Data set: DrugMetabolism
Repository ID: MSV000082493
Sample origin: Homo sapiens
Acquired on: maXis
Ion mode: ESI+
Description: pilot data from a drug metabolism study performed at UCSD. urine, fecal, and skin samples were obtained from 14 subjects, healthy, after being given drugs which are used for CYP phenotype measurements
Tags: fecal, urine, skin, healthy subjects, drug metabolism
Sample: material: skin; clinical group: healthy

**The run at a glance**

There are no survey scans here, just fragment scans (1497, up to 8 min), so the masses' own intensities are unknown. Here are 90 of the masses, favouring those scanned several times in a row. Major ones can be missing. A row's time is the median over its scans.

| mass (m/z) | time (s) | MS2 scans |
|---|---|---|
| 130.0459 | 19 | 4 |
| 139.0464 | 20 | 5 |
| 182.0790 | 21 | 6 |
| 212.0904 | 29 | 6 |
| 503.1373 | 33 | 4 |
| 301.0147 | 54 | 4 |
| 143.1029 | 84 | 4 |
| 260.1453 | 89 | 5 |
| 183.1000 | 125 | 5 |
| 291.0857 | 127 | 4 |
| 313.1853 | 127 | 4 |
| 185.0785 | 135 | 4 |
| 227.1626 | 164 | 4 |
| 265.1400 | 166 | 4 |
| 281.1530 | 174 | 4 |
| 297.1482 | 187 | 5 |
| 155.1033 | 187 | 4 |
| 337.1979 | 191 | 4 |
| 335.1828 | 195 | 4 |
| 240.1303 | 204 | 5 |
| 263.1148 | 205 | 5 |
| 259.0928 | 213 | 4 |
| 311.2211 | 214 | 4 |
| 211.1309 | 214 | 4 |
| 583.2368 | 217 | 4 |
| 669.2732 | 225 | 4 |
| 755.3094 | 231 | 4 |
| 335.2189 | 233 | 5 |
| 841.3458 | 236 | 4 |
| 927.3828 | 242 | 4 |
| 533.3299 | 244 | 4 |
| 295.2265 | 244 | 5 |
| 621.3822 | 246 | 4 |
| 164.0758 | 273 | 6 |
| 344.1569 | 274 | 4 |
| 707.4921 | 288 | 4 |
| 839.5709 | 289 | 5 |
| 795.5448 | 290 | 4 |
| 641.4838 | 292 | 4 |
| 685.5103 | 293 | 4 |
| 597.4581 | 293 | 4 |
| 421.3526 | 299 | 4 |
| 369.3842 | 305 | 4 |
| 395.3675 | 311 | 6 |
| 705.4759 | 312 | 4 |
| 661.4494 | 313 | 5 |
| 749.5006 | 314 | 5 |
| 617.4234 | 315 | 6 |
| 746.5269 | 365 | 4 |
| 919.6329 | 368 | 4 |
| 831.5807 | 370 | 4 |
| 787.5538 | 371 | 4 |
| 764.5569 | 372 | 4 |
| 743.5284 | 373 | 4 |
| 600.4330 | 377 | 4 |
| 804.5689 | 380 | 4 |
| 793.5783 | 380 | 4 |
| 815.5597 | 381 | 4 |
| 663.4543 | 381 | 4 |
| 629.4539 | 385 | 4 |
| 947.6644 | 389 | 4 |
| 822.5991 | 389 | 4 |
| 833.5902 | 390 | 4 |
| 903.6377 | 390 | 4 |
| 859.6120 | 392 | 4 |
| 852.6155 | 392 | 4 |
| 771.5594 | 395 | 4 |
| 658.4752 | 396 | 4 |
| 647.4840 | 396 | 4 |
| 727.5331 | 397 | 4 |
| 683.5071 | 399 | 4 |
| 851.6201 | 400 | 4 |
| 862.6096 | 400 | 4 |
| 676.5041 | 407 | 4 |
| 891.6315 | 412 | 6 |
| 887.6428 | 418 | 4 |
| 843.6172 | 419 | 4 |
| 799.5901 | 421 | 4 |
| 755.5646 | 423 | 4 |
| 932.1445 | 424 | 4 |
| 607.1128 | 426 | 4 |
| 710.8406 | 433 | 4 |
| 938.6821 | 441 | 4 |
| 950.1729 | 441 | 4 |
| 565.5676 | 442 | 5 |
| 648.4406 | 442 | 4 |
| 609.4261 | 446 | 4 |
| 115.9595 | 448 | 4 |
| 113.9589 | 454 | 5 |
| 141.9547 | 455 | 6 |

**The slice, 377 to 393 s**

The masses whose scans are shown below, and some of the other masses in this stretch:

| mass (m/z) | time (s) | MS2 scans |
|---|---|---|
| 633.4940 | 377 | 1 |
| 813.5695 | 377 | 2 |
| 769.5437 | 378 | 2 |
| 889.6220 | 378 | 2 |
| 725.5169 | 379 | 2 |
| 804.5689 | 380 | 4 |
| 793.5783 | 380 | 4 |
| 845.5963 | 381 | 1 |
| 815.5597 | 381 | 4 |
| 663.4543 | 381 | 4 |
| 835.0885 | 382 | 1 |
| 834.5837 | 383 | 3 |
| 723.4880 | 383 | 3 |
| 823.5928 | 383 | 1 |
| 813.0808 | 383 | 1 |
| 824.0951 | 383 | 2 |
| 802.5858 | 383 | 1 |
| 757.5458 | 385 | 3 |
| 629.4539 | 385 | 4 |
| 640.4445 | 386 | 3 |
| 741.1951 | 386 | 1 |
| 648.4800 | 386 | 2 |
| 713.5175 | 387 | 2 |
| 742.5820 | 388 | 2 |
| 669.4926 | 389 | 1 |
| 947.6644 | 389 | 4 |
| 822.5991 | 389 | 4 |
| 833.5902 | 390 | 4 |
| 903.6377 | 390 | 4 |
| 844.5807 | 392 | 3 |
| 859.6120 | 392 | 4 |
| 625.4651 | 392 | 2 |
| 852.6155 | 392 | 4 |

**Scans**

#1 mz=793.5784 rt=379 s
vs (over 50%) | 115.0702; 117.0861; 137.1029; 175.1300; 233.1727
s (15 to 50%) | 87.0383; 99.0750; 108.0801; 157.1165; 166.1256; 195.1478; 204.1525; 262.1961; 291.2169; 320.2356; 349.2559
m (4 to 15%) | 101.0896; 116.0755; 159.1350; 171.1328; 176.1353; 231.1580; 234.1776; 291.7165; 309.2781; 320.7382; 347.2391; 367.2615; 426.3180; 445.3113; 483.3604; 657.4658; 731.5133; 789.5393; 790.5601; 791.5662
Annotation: Tentative composition C44H83NaO8P+. Another ion of the same compound would help confirm this. Some main peaks are unassigned, so the spectrum may be mixed.

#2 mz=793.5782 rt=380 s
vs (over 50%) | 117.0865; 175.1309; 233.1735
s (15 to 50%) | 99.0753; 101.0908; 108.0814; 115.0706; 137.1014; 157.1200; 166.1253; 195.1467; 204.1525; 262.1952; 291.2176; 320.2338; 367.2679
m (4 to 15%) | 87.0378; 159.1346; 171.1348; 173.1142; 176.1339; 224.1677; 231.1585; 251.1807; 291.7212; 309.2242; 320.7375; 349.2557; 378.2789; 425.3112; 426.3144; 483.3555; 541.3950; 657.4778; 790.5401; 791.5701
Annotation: Tentative composition C44H83NaO8P+. Another ion of the same compound would help confirm this.

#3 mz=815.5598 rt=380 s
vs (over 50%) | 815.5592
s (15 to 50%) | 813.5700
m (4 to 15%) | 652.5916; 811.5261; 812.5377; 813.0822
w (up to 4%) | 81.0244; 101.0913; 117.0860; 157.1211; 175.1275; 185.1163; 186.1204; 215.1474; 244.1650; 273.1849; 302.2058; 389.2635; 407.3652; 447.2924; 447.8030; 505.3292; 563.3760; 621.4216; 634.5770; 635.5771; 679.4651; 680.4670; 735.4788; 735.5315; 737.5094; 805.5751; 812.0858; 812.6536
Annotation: Tentative composition C46H81NaO8P+. Another ion of the same compound would help confirm this.

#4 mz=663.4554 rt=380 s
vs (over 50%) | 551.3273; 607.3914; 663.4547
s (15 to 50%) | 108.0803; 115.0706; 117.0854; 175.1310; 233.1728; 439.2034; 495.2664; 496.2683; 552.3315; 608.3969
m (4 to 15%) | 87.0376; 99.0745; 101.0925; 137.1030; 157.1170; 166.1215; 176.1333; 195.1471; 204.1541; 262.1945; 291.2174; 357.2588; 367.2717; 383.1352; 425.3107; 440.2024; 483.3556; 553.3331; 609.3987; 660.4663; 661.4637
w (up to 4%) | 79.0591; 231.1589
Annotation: Precursor loses C4H8 to 607.3914. [M+H]+ of C42H63O4P; a weak lead is Tris(2,4-di-tert-butylphenyl)phosphate, CC(C)(C)c1ccc(OP(=O)(Oc2ccc(C(C)(C)C)cc2C(C)(C)C)Oc2ccc(C(C)(C)C)cc2C(C)(C)C)c(C(C)(C)C)c1 or something close to it. A better scan would help confirm this.
Ranked candidates for C42H63O4P [M+H]+:
Tris(2,4-di-tert-butylphenyl)phosphate, CC(C)(C)c1ccc(OP(=O)(Oc2ccc(C(C)(C)C)cc2C(C)(C)C)Oc2ccc(C(C)(C)C)cc2C(C)(C)C)c(C(C)(C)C)c1: 0.48
tris(2,6-ditert-butylphenyl) phosphate, CC(C)(C)c1cccc(C(C)(C)C)c1OP(=O)(Oc1c(C(C)(C)C)cccc1C(C)(C)C)Oc1c(C(C)(C)C)cccc1C(C)(C)C: 0.04
none of these: 0.48

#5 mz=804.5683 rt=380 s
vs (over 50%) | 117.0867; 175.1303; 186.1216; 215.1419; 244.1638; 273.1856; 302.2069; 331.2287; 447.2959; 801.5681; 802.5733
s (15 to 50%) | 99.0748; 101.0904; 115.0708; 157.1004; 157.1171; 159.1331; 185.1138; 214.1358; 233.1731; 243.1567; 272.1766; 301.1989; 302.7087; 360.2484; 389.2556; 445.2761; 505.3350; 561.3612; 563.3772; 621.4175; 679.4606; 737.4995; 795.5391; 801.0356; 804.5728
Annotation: Tentative composition C45H79N3O7P+. Another ion of the same compound would help confirm this.

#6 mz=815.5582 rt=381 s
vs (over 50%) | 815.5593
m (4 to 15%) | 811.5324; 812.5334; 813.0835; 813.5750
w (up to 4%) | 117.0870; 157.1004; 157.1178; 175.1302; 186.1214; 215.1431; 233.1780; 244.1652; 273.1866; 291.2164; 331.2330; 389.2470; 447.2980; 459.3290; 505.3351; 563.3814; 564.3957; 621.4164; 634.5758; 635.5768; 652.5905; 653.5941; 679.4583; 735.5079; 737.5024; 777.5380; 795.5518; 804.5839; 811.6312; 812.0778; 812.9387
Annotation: Tentative composition C46H81NaO8P+. Another ion of the same compound would help confirm this.

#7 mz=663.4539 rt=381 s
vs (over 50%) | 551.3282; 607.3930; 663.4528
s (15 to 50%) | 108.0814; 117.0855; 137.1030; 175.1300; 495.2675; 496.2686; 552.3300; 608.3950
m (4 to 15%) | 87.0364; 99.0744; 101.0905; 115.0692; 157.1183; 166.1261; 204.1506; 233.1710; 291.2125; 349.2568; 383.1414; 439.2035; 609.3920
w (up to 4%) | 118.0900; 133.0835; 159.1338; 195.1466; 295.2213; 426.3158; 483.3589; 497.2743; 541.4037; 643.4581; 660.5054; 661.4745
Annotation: Precursor loses C4H8 to 607.3930. Tentatively Tris(2,4-di-tert-butylphenyl)phosphate, CC(C)(C)c1ccc(OP(=O)(Oc2ccc(C(C)(C)C)cc2C(C)(C)C)Oc2ccc(C(C)(C)C)cc2C(C)(C)C)c(C(C)(C)C)c1 (C42H63O4P, [M+H]+). Class: Organic phosphoric acids and derivatives.
Ranked candidates for C42H63O4P [M+H]+:
Tris(2,4-di-tert-butylphenyl)phosphate, CC(C)(C)c1ccc(OP(=O)(Oc2ccc(C(C)(C)C)cc2C(C)(C)C)Oc2ccc(C(C)(C)C)cc2C(C)(C)C)c(C(C)(C)C)c1: 0.52
tris(2,6-ditert-butylphenyl) phosphate, CC(C)(C)c1cccc(C(C)(C)C)c1OP(=O)(Oc1c(C(C)(C)C)cccc1C(C)(C)C)Oc1c(C(C)(C)C)cccc1C(C)(C)C: 0.05
none of these: 0.43

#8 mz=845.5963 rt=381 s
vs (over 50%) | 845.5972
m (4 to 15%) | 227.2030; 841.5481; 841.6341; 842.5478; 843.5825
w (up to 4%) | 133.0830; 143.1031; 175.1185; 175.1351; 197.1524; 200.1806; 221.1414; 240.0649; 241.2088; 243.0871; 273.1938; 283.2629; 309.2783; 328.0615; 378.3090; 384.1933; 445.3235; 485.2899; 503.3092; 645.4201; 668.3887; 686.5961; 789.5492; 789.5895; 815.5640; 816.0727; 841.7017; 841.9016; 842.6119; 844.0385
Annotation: Tentative composition C44H86NaO13+. A better scan would help confirm this.

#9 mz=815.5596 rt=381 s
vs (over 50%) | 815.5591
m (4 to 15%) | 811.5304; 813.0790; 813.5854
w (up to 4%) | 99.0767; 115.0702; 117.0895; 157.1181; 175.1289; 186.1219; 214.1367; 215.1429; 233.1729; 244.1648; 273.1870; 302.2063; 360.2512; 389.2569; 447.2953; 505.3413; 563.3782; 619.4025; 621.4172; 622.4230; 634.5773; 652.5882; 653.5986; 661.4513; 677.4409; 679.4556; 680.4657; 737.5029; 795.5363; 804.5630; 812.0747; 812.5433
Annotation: Tentative composition C46H81NaO8P+. Another ion of the same compound would help confirm this.

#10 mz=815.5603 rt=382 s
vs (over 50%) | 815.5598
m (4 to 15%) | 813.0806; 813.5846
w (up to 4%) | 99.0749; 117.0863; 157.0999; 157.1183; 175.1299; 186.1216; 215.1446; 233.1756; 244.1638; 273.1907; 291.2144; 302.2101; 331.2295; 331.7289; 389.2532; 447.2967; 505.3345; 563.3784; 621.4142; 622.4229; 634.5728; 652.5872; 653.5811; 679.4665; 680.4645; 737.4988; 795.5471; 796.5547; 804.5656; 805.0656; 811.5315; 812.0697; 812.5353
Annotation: Tentative composition C46H81NaO8P+. Another ion of the same compound would help confirm this.

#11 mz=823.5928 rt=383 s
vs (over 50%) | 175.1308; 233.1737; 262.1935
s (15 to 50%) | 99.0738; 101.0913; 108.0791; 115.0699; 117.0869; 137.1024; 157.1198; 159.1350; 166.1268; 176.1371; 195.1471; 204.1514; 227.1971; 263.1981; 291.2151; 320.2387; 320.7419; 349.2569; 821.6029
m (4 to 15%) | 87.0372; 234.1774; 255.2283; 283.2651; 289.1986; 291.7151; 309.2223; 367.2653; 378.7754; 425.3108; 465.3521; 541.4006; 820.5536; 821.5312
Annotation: Tentatively the lipid PC 38:6 (C46H80NO8P, [M+NH4]+). Another ion of the same compound would help confirm this.

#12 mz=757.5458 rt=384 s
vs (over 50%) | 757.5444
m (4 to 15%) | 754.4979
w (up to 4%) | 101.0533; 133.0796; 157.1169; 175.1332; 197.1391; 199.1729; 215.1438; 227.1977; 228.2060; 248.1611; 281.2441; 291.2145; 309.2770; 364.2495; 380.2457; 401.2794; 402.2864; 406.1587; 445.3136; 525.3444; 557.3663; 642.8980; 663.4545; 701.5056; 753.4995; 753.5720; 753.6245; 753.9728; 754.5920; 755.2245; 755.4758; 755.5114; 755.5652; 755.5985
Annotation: Tentative composition C40H78NaO11+. Another ion of the same compound would help confirm this.

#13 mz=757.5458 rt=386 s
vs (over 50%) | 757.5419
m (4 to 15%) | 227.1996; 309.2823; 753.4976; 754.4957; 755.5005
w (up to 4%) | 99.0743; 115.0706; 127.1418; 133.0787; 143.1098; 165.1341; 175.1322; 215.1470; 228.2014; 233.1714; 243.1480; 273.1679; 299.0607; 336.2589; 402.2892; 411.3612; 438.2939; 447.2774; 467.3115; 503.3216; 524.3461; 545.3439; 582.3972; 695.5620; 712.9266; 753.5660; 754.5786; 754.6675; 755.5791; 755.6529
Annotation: Tentative composition C40H78NaO11+. Another ion of the same compound would help confirm this.

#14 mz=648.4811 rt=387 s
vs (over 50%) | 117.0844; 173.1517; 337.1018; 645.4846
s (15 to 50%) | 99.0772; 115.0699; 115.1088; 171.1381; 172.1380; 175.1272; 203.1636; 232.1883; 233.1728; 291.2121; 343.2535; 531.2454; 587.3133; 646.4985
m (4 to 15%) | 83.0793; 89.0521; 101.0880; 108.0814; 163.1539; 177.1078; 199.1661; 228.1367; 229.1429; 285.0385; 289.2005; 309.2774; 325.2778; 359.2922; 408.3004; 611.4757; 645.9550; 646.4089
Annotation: Low-mass fragments fit 163.1539 C6H19N4O+, 108.0814 C7H10N+. Formula: undetermined. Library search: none.

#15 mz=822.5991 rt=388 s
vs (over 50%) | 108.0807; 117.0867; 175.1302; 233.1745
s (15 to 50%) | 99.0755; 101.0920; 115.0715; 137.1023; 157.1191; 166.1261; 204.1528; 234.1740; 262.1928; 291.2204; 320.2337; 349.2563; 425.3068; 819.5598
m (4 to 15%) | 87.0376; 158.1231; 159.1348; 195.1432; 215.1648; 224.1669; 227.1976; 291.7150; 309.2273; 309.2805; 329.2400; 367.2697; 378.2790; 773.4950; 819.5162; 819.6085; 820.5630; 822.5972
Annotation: Low-mass fragments fit 108.0807 C7H10N+. Formula: undetermined. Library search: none.

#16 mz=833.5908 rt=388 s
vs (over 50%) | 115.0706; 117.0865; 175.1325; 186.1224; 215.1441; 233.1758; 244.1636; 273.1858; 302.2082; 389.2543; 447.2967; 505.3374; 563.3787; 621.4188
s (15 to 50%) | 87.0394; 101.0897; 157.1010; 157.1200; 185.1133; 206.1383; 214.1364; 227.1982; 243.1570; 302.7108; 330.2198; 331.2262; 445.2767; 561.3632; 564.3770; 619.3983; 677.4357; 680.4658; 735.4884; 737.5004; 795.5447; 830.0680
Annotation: Tentatively the lipid PC 40:7 (C48H82NO8P, [M+H]+). What was isolated is the M+1 isotope of that ion.

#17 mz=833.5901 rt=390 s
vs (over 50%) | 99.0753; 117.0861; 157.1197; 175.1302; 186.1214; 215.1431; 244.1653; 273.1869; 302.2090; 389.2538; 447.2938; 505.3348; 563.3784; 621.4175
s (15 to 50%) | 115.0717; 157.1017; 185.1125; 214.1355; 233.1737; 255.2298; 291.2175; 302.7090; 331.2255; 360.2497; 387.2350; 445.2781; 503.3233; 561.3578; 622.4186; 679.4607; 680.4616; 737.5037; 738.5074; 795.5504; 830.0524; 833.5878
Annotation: Tentative composition C48H83NO8P+. What was isolated is the M+1 isotope of that ion.

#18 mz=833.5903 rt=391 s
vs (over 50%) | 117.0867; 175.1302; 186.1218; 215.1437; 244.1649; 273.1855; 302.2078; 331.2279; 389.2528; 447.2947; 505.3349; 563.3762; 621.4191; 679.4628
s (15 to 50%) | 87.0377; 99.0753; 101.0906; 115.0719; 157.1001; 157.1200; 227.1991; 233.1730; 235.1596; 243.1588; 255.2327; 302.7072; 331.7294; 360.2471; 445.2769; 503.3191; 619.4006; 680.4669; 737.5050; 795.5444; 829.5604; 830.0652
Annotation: Tentative composition C48H83NO8P+. What was isolated is the M+1 isotope of that ion.

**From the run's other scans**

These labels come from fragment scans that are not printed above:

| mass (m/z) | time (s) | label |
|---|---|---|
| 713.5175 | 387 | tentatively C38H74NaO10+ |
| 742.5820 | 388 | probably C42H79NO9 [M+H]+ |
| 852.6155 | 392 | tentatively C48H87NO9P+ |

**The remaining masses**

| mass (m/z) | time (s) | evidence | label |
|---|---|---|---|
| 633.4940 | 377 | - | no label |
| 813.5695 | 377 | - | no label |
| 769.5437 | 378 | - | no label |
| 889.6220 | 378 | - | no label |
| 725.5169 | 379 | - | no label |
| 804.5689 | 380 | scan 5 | tentatively C45H79N3O7P+ |
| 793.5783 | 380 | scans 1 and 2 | tentatively C44H83NaO8P+ (the spectrum may be mixed) |
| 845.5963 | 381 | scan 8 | tentatively C44H86NaO13+ |
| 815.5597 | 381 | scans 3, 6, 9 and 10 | tentatively C46H81NaO8P+ |
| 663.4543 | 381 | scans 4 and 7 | tentatively Tris(2,4-di-tert-butylphenyl)phosphate or an isomer, C42H63O4P [M+H]+, usually a lab contaminant |
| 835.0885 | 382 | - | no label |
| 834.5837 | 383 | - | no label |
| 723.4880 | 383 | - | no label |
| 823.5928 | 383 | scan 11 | tentatively PC 38:6, C46H80NO8P [M+NH4]+ |
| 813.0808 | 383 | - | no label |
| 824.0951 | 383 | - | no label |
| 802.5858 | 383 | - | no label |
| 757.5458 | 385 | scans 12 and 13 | tentatively C40H78NaO11+ |
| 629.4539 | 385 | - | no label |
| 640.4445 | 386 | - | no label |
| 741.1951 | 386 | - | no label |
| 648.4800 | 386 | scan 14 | no label |
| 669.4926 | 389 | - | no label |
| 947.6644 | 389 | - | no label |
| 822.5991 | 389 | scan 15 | no label |
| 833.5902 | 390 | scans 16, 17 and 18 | perhaps an isotope peak of C48H83NO8P+ |
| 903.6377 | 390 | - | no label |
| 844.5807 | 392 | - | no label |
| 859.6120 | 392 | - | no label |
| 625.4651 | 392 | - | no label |